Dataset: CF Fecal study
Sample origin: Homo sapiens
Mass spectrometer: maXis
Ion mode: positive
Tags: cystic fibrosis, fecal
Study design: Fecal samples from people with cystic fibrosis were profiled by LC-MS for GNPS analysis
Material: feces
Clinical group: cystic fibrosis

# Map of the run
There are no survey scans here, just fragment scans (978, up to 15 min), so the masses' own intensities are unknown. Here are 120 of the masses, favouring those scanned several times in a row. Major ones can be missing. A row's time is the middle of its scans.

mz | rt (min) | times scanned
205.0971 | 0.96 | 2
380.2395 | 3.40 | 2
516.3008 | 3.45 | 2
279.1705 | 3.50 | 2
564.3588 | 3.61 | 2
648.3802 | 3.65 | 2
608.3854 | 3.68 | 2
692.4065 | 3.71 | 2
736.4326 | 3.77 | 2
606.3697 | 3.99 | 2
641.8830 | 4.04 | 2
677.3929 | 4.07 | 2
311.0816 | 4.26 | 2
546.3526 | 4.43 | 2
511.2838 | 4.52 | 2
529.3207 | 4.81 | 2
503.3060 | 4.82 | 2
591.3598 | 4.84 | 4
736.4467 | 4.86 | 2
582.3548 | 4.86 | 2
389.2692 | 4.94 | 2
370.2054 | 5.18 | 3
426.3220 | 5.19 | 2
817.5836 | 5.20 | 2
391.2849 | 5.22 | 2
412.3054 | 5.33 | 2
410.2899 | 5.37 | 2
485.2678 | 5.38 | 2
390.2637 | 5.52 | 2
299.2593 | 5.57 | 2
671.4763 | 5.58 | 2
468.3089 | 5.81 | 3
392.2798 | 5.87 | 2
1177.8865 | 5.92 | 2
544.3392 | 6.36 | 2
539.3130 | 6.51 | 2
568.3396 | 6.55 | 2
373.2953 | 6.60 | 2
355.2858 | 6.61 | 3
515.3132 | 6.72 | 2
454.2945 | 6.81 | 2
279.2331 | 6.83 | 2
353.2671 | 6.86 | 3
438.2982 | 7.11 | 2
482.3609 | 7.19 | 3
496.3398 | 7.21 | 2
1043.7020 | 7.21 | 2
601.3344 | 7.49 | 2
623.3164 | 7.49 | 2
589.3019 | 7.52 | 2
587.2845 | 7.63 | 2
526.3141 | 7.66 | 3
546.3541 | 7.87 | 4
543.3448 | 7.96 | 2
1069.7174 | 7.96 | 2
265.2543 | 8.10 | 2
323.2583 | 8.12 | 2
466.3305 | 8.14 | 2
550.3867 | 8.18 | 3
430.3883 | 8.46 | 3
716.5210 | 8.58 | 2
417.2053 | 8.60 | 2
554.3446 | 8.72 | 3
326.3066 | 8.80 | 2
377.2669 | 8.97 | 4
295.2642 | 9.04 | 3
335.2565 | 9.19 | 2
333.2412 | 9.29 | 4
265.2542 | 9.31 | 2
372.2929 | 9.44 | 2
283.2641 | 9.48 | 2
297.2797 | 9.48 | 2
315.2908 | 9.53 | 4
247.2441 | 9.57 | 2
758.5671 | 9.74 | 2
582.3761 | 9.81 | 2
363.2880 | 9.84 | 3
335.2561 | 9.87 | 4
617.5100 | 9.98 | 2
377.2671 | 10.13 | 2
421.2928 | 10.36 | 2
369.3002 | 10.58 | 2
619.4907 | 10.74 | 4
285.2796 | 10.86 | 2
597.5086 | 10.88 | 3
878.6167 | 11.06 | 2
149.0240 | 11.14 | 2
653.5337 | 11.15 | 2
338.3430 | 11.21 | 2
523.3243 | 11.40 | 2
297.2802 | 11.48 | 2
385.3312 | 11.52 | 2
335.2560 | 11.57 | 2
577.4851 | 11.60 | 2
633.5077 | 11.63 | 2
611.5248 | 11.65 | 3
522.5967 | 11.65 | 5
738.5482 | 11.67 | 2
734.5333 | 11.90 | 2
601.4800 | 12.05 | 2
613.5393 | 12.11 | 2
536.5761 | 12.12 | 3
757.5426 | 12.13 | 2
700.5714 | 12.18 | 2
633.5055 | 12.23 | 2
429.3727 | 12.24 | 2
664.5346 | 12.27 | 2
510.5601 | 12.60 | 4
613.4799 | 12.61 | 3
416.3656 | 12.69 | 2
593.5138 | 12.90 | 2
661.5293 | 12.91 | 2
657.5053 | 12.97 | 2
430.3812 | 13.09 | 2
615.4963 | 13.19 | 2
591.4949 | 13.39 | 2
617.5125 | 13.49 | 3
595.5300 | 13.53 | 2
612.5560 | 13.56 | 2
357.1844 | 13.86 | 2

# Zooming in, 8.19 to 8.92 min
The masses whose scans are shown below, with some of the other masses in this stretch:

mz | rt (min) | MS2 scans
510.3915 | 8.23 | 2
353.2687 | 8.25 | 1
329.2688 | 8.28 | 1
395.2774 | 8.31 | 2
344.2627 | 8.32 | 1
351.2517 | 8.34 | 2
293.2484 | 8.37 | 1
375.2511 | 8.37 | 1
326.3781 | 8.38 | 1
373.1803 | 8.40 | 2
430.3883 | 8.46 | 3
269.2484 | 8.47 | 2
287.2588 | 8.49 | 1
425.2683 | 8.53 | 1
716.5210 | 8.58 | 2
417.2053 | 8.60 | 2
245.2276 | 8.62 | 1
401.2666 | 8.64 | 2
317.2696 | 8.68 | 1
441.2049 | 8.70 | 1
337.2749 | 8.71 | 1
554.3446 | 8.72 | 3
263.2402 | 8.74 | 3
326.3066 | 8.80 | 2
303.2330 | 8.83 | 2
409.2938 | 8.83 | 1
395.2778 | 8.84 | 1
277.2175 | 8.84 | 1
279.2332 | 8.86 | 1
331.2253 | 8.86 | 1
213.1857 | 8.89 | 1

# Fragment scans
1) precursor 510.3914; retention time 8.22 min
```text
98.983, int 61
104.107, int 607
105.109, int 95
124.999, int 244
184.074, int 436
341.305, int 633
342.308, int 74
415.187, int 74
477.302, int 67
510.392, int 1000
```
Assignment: Ion C26H57NO6P+, likely [M+H]+ of C26H56NO6P; structure open. Class: Glycerophospholipids.
Assigned peaks: 104.107 C5H14NO+; 124.999 C2H6O4P+; 184.074 C5H15NO4P+; 341.305 C21H41O3+; 510.392 precursor

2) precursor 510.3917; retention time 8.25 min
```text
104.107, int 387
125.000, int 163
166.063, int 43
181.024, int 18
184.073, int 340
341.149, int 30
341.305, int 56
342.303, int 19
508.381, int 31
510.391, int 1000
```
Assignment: Probably LPC O-18:0, C26H56NO6P, as [M+H]+.
Assigned peaks: 104.107 C5H14NO+; 125.000 C2H6O4P+; 166.063 C5H13NO3P+; 184.073 C5H15NO4P+; 341.305 C21H41O3+; 342.303 C20H40NO3+; 510.391 precursor

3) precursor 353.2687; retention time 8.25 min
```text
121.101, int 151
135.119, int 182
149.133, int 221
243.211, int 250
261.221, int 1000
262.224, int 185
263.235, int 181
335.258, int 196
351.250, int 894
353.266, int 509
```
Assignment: Probably MG 18:3, C21H36O4, as [M+H]+.
Assigned peaks: 121.101 C9H13+; 149.133 C11H17+; 243.211 C18H27+; 261.221 C18H29O+ (loss of C3H8O3); 335.258 C21H35O3+ (loss of H2O); 353.266 precursor

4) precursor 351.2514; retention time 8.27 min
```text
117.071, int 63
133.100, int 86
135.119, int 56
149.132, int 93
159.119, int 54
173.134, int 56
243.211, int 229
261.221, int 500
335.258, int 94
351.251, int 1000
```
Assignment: No formula scored well. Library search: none.

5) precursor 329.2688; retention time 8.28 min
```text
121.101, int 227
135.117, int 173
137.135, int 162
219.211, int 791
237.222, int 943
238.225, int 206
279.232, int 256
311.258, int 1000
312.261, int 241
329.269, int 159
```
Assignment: Probably MG 16:1, C19H36O4, as [M+H]+.
Assigned peaks: 121.101 C9H13+; 135.117 C10H15+; 219.211 C16H27+; 237.222 C16H29O+ (loss of C3H8O3); 279.232 C18H31O2+; 311.258 C19H35O3+ (loss of H2O); 329.269 precursor

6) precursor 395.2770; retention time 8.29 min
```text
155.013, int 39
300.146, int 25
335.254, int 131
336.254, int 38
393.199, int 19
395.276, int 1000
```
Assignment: Tentative composition C21H40NaO5+. This scan alone may not settle the call.
Assigned peaks: 335.254 C19H36NaO3+ (loss of C2H4O2); 395.276 precursor

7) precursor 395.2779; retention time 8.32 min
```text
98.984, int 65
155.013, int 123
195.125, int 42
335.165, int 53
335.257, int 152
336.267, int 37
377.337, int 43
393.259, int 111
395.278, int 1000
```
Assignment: Tentative composition C21H40NaO5+. This scan alone may not settle the call.

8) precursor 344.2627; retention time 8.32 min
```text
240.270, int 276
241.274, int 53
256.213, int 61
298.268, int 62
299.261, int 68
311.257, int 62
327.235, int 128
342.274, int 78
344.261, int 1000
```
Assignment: Precursor loses NH3 to 327.235. Tentative formulas, best first: C19H38NO2S+ 0.11. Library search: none.

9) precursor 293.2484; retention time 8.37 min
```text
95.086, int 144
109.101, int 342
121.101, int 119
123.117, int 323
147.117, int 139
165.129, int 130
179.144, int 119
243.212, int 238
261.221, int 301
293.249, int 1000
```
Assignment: The ion is C19H33O2+.
Assigned peaks: 95.086 C7H11+ (loss of C12H22O2); 109.101 C8H13+ (loss of C11H20O2); 121.101 C9H13+ (loss of C10H20O2); 123.117 C9H15+ (loss of C10H18O2); 147.117 C11H15+ (loss of C8H18O2); 165.129 C11H17O+ (loss of C8H16O); 179.144 C12H19O+ (loss of C7H14O); 243.212 C18H27+; 261.221 C18H29O+ (loss of CH4O); 293.249 precursor

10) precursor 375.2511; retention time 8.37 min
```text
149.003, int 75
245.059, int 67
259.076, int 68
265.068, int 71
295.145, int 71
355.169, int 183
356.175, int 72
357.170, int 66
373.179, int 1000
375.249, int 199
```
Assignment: Tentative composition C21H36NaO4+. Another ion of the same compound would help confirm this. Much of the strong signal is not assigned to this ion.

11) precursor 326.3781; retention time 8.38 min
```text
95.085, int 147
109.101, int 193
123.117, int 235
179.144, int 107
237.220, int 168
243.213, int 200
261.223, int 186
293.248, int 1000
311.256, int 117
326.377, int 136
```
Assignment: The ion is C22H48N+. This scan alone may not settle the call. Much of the strong signal is not assigned to this ion.

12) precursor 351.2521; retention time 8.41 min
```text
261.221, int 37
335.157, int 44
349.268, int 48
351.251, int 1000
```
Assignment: Comes out with scan 5, and the two masses fit one molecule, C19H36O4, as [M+H]+ there and [M+Na]+ here. That would make the ion C19H36NaO4+.

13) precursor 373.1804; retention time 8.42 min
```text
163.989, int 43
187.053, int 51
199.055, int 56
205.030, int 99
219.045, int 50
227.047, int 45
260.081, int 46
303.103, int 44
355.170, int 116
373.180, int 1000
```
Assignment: Precursor loses H2O to 355.170. Tentative formulas, best first: C17H29N2O5S+ 0.46. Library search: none.

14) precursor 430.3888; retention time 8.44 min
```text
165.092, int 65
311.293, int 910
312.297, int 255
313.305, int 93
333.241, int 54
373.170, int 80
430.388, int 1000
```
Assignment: Tentatively bis(2-hydroxyethyl)-methyl-(2-octadecanoyloxyethyl)azanium, CCCCCCCCCCCCCCCCCC(=O)OCC[N+](C)(CCO)CCO or a related isomer (C25H52NO4, [M]+).
Assigned peaks: 165.092 C10H13O2+; 311.293 C20H39O2+ (loss of C5H13NO2); 430.388 precursor

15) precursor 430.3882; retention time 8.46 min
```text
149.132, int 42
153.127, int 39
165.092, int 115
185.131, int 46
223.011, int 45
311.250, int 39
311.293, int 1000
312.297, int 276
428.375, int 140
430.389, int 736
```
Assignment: Tentatively bis(2-hydroxyethyl)-methyl-(2-octadecanoyloxyethyl)azanium, CCCCCCCCCCCCCCCCCC(=O)OCC[N+](C)(CCO)CCO or a related isomer (C25H52NO4, [M]+).
Assigned peaks: 149.132 C11H17+; 165.092 C10H13O2+; 311.293 C20H39O2+ (loss of C5H13NO2); 430.389 precursor

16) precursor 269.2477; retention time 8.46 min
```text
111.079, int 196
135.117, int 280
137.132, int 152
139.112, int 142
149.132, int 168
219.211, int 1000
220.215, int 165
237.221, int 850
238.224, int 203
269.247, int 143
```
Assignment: The ion is C17H33O2+. Class: Fatty Acyls.
Assigned peaks: 111.079 C7H11O+ (loss of C10H22O); 135.117 C10H15+; 137.132 C10H17+ (loss of C7H16O2); 139.112 C9H15O+ (loss of C8H18O); 219.211 C16H27+; 237.221 C16H29O+ (loss of CH4O); 269.247 precursor

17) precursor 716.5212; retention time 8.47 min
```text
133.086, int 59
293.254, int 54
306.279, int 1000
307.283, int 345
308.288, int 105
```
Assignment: Tentatively LNAPE 16:0/N-18:2, CCCCCC=CCC=CCCCCCCCC(=O)NCCOP(=O)(O)OCC(O)COC(=O)CCCCCCCCCCCCCCC or a related isomer (C39H74NO8P, [M+H]+). Class: Glycerophospholipids.
Chance of each structure for C39H74NO8P [M+H]+: LNAPE 16:0/N-18:2, CCCCCC=CCC=CCCCCCCCC(=O)NCCOP(=O)(O)OCC(O)COC(=O)CCCCCCCCCCCCCCC, p=0.40; CCCCCC=CCC=CCCCCCCCC(=O)NCCOP(=O)(O)OCC(COCCCCCCCCCCCCCC)OC(C)=O, p=0.16; CCCCCC=CCC=CCCCCCCCC(=O)NCCOP(=O)(O)OCC(COCCCCCCCCCCC(C)C)OC(=O)CC, p=0.11; something else, p=0.33
Assigned peaks: 306.279 C20H36NO+

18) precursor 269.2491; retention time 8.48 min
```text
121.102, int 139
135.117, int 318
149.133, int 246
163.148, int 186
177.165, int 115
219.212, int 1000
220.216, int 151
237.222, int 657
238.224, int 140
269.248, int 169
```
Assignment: The ion is C17H33O2+. Class: Fatty Acyls.
Assigned peaks: 121.102 C9H13+; 135.117 C10H15+; 219.212 C16H27+; 237.222 C16H29O+ (loss of CH4O); 269.248 precursor

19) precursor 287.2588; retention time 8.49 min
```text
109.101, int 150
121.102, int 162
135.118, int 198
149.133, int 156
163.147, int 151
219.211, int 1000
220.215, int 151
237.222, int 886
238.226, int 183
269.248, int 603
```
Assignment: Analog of Methyl 12-hydroxyoctadecanoate (CCCCCCC(O)CCCCCCCCCCC(=O)OC); mass difference -28.0313, -C2H4. Formula C17H34O3, [M+H]+. Treat the relationship as a lead only.
Assigned peaks: 109.101 C8H13+; 121.102 C9H13+; 135.118 C10H15+; 149.133 C11H17+; 219.211 C16H27+; 237.222 C16H29O+; 269.248 C17H33O2+ (loss of H2O)

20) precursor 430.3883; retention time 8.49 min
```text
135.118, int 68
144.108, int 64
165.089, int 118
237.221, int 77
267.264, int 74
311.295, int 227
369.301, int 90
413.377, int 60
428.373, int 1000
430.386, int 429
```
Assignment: The ion is C25H52NO4+. This scan alone may not settle the call.

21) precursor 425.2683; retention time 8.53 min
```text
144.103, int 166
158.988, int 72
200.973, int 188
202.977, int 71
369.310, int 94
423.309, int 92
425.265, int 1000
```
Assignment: Tentative composition C25H38NaO4+. This scan alone may not settle the call.

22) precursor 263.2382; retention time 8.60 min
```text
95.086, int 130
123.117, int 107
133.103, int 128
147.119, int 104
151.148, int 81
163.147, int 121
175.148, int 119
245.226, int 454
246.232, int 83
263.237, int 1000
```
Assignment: The ion is C18H31O+.
Assigned peaks: 95.086 C7H11+ (loss of C11H20O); 123.117 C9H15+ (loss of C9H16O); 151.148 C11H19+ (loss of C7H12O); 163.147 C12H19+ (loss of C6H12O); 175.148 C13H19+ (loss of C5H12O); 245.226 C18H29+ (loss of H2O); 263.237 precursor

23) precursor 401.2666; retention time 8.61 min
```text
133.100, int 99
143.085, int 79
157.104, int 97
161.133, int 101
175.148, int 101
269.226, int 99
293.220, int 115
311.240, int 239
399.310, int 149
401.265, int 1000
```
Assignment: Tentative composition C23H38NaO4+. This scan alone may not settle the call.
Assigned peaks: 161.133 C12H17+; 175.148 C13H19+; 311.240 C22H31O+; 401.265 precursor

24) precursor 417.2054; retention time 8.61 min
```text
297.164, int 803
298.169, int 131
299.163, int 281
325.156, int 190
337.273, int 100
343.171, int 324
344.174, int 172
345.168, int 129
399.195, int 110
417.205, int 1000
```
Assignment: Precursor loses H2O to 399.195. No formula scored well. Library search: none.

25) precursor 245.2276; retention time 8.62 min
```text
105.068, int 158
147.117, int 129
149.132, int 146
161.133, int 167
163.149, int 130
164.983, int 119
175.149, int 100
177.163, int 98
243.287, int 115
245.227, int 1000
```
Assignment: Tentative composition C18H29+.
Assigned peaks: 147.117 C11H15+ (loss of C7H14); 149.132 C11H17+ (loss of C7H12); 161.133 C12H17+ (loss of C6H12); 163.149 C12H19+ (loss of C6H10); 175.149 C13H19+ (loss of C5H10); 177.163 C13H21+ (loss of C5H8); 245.227 precursor

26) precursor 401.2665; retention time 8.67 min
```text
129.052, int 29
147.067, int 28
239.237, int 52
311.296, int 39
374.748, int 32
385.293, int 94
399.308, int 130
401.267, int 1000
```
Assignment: Tentative composition C23H38NaO4+. This scan alone may not settle the call.

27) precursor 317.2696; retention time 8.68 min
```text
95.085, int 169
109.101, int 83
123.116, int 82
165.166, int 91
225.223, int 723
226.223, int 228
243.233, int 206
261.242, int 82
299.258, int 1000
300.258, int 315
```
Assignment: Probably MG 15:0, C18H36O4, as [M+H]+.
Assigned peaks: 95.085 C7H11+; 109.101 C8H13+; 123.116 C9H15+; 225.223 C15H29O+ (loss of C3H8O3); 243.233 C15H31O2+ (loss of C3H6O2); 261.242 C15H33O3+ (loss of C3H4O); 299.258 C18H35O3+ (loss of H2O)

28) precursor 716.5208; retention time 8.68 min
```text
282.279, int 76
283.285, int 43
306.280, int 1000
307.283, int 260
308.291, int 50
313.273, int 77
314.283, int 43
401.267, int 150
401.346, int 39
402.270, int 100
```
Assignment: Tentatively LNAPE 16:0/N-18:2, CCCCCC=CCC=CCCCCCCCC(=O)NCCOP(=O)(O)OCC(O)COC(=O)CCCCCCCCCCCCCCC or a related isomer (C39H74NO8P, [M+H]+). Class: Glycerophospholipids.
Assigned peaks: 282.279 C18H36NO+; 306.280 C20H36NO+; 313.273 C19H37O3+; 401.267 C18H42O7P+

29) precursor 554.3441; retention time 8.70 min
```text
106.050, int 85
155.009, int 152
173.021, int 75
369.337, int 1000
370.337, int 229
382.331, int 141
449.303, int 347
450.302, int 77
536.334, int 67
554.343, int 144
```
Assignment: Probably LPS 20:0, C26H52NO9P, as [M+H]+.
Assigned peaks: 106.050 C3H8NO3+; 173.021 C3H10O6P+; 369.337 C23H45O3+ (loss of C3H8NO6P); 382.331 C23H44NO3+ (loss of C3H9O6P); 449.303 C23H46O6P+ (loss of C3H7NO3); 450.302 C22H45NO6P+ (loss of C4H8O3); 536.334 C26H51NO8P+ (loss of H2O); 554.343 precursor

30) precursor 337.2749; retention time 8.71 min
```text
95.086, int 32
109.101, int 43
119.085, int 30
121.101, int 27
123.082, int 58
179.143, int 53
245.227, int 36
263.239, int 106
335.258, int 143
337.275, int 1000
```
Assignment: Ion C21H37O3+, likely [M+H]+ of C21H36O3; structure open.
Chance of each structure for C21H36O3 [M+H]+: oxiran-2-ylmethyl (9Z,12Z)-octadeca-9,12-dienoate, CCCCCC=CCC=CCCCCCCCC(=O)OCC1CO1, p=0.10; something else, p=0.90
Assigned peaks: 95.086 C7H11+; 109.101 C8H13+; 119.085 C9H11+; 121.101 C9H13+; 179.143 C12H19O+ (loss of C9H18O2); 245.227 C18H29+ (loss of C3H8O3); 263.239 C18H31O+ (loss of C3H6O2); 337.275 precursor

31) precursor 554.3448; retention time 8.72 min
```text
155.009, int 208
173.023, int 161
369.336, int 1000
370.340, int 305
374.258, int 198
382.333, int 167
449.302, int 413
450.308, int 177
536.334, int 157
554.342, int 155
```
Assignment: Probably LPS 20:0, C26H52NO9P, as [M+H]+.
Assigned peaks: 155.009 C3H8O5P+; 369.336 C23H45O3+ (loss of C3H8NO6P); 382.333 C23H44NO3+ (loss of C3H9O6P); 449.302 C23H46O6P+ (loss of C3H7NO3); 536.334 C26H51NO8P+ (loss of H2O); 554.342 precursor

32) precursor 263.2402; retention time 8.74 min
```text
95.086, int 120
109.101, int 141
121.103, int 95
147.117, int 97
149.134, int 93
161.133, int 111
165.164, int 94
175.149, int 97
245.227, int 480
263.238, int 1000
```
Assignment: Probably FA 18:2, C18H32O2, as [M+H-H2O]+.
Assigned peaks: 95.086 C7H11+ (loss of C11H20O); 109.101 C8H13+ (loss of C10H18O); 121.103 C9H13+ (loss of C9H18O); 147.117 C11H15+ (loss of C7H16O); 149.134 C11H17+ (loss of C7H14O); 161.133 C12H17+ (loss of C6H14O); 165.164 C12H21+ (loss of C6H10O); 175.149 C13H19+ (loss of C5H12O); 245.227 C18H29+ (loss of H2O); 263.238 precursor

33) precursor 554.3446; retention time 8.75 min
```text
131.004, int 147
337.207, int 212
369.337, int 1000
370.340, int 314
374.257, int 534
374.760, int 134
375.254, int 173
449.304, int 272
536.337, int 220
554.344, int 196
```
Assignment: A weak lead: LPS 20:0, C26H52NO9P, [M+H]+.
Assigned peaks: 369.337 C23H45O3+ (loss of C3H8NO6P); 374.257 C19H36NO6+ (loss of C7H17O3P); 375.254 C23H35O4+; 449.304 C23H46O6P+ (loss of C3H7NO3); 536.337 C26H51NO8P+ (loss of H2O); 554.344 precursor

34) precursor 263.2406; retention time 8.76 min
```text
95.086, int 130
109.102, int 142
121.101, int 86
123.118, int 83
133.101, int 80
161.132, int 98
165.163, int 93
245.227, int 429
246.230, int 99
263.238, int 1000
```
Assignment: Probably FA 18:2, C18H32O2, as [M+H-H2O]+.
Assigned peaks: 95.086 C7H11+ (loss of C11H20O); 109.102 C8H13+ (loss of C10H18O); 121.101 C9H13+ (loss of C9H18O); 123.118 C9H15+ (loss of C9H16O); 133.101 C10H13+ (loss of C8H18O); 161.132 C12H17+ (loss of C6H14O); 165.163 C12H21+ (loss of C6H10O); 245.227 C18H29+ (loss of H2O); 263.238 precursor

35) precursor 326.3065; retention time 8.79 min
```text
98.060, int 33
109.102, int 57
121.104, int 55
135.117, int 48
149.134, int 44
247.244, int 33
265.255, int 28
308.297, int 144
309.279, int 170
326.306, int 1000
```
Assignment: Lipid NAE 18:1 (C20H39NO2, [M+H]+); chains and positions are not fixed.
Assigned peaks: 98.060 C5H8NO+; 109.102 C8H13+; 135.117 C10H15+; 149.134 C11H17+; 247.244 C18H31+; 265.255 C18H33O+ (loss of C2H7NO); 308.297 C20H38NO+ (loss of H2O); 309.279 C20H37O2+ (loss of NH3); 326.306 precursor

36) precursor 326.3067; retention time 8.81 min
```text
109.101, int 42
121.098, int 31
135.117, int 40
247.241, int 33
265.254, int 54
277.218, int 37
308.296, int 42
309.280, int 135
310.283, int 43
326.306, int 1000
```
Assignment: Lipid NAE 18:1 (C20H39NO2, [M+H]+); chains and positions are not fixed.
Assigned peaks: 109.101 C8H13+; 135.117 C10H15+; 247.241 C18H31+; 265.254 C18H33O+ (loss of C2H7NO); 308.296 C20H38NO+ (loss of H2O); 309.280 C20H37O2+ (loss of NH3); 326.306 precursor

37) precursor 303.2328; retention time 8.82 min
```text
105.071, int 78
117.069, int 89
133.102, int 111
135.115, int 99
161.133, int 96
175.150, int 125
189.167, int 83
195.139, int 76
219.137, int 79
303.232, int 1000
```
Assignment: Ion C20H31O2+, likely [M+H]+ of C20H30O2; structure open.
Assigned peaks: 105.071 C8H9+ (loss of C12H22O2); 117.069 C9H9+ (loss of C11H22O2); 133.102 C10H13+ (loss of C10H18O2); 161.133 C12H17+ (loss of C8H14O2); 175.150 C13H19+ (loss of C7H12O2); 195.139 C12H19O2+ (loss of C8H12); 219.137 C14H19O2+ (loss of C6H12); 303.232 precursor

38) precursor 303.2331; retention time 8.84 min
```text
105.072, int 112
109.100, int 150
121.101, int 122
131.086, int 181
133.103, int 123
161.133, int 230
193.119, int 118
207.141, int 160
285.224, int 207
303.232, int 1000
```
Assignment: The ion is C20H31O2+.

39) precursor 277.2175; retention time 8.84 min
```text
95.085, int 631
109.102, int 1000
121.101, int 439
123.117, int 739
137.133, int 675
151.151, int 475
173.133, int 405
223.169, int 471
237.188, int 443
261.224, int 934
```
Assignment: The ion is C18H29O2+. Possibly formed in the source.
Assigned peaks: 95.085 C7H11+ (loss of C11H18O2); 109.102 C8H13+ (loss of C10H16O2); 121.101 C9H13+ (loss of C9H16O2); 123.117 C9H15+ (loss of C9H14O2); 137.133 C10H17+ (loss of C8H12O2); 173.133 C13H17+ (loss of C5H12O2); 223.169 C14H23O2+ (loss of C4H6); 237.188 C15H25O2+ (loss of C3H4)

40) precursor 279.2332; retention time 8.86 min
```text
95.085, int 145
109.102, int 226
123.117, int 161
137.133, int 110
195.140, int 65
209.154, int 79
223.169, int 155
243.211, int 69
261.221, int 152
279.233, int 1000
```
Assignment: The ion is C18H31O2+.
Assigned peaks: 95.085 C7H11+ (loss of C11H20O2); 109.102 C8H13+ (loss of C10H18O2); 123.117 C9H15+ (loss of C9H16O2); 137.133 C10H17+ (loss of C8H14O2); 195.140 C12H19O2+ (loss of C6H12); 209.154 C13H21O2+ (loss of C5H10); 223.169 C14H23O2+ (loss of C4H8); 243.211 C18H27+ (loss of 2 H2O); 261.221 C18H29O+ (loss of H2O); 279.233 precursor

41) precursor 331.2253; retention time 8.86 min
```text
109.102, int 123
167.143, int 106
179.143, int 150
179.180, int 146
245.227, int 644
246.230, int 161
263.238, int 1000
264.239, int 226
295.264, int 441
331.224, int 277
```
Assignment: Tentative composition C19H32NaO3+. Another ion of the same compound would help confirm this.
Assigned peaks: 109.102 C8H13+; 167.143 C11H19O+ (loss of C8H13NaO2); 179.143 C12H19O+ (loss of C7H13NaO2); 179.180 C13H23+ (loss of C6H9NaO3); 245.227 C18H29+ (loss of CH3NaO3); 263.238 C18H31O+ (loss of CHNaO2); 331.224 precursor

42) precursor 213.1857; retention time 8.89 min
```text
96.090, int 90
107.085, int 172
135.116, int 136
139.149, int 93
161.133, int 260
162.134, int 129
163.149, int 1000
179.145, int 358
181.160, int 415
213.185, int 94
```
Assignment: A weak lead: FA 12:1 methyl ester, C13H24O2, [M+H]+.
Assigned peaks: 107.085 C8H11+; 135.116 C10H15+; 139.149 C10H19+ (loss of C3H6O2); 161.133 C12H17+; 163.149 C12H19+; 179.145 C12H19O+; 181.160 C12H21O+ (loss of CH4O); 213.185 precursor

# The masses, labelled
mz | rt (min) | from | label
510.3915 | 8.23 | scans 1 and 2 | likely LPC O-18:0, C26H56NO6P [M+H]+
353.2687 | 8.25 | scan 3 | likely MG 18:3, C21H36O4 [M+H]+
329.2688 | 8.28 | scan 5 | likely MG 16:1, C19H36O4 [M+H]+
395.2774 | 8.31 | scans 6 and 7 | tentatively C21H40NaO5+
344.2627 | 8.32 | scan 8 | unassigned
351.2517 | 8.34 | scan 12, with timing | probably [M+Na]+ of the molecule that gives 329.2688 (likely MG 16:1)
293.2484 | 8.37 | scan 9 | C19H33O2+
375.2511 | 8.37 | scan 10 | tentatively C21H36NaO4+ (the spectrum may be mixed)
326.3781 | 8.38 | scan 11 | probably C22H48N+ (the spectrum may be mixed)
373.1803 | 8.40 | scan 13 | unassigned
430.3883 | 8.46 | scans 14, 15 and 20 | tentatively bis(2-hydroxyethyl)-methyl-(2-octadecanoyloxyethyl)azanium or an isomer, C25H52NO4 [M]+, usually a lab contaminant
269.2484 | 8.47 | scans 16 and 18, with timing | probably [M+H-H2O]+ of the molecule that gives 287.2588 (C17H34O3)
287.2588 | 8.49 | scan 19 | probably C17H34O3 [M+H]+
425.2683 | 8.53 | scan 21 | tentatively C25H38NaO4+
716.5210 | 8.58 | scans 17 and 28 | tentatively LNAPE 16:0/N-18:2 or an isomer, C39H74NO8P [M+H]+
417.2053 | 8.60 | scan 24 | unassigned
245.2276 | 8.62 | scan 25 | tentatively C18H29+
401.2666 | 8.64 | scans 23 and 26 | tentatively C23H38NaO4+
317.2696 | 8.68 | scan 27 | likely MG 15:0, C18H36O4 [M+H]+
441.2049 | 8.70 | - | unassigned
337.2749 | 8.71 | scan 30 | probably C21H36O3 [M+H]+
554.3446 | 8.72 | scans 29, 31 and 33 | likely LPS 20:0, C26H52NO9P [M+H]+
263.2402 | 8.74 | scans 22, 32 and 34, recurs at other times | likely FA 18:2, C18H32O2 [M+H-H2O]+ (perhaps background, or a peak's tail)
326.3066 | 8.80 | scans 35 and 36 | NAE 18:1, C20H39NO2 [M+H]+
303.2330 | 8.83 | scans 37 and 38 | probably C20H30O2 [M+H]+
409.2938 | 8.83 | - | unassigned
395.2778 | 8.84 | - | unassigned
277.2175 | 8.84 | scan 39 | C18H29O2+
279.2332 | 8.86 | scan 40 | C18H31O2+
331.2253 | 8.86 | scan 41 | tentatively C19H32NaO3+
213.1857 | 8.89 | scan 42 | tentatively FA 12:1 methyl ester, C13H24O2 [M+H]+

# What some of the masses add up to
- At 8.28 min, 2 masses probably come from one molecule, likely MG 16:1 (C19H36O4): 329.2688 [M+H]+ and 351.2517 [M+Na]+.
- At 8.49 min, 2 masses probably come from one molecule, C17H34O3: 287.2588 [M+H]+ and 269.2484 [M+H-H2O]+.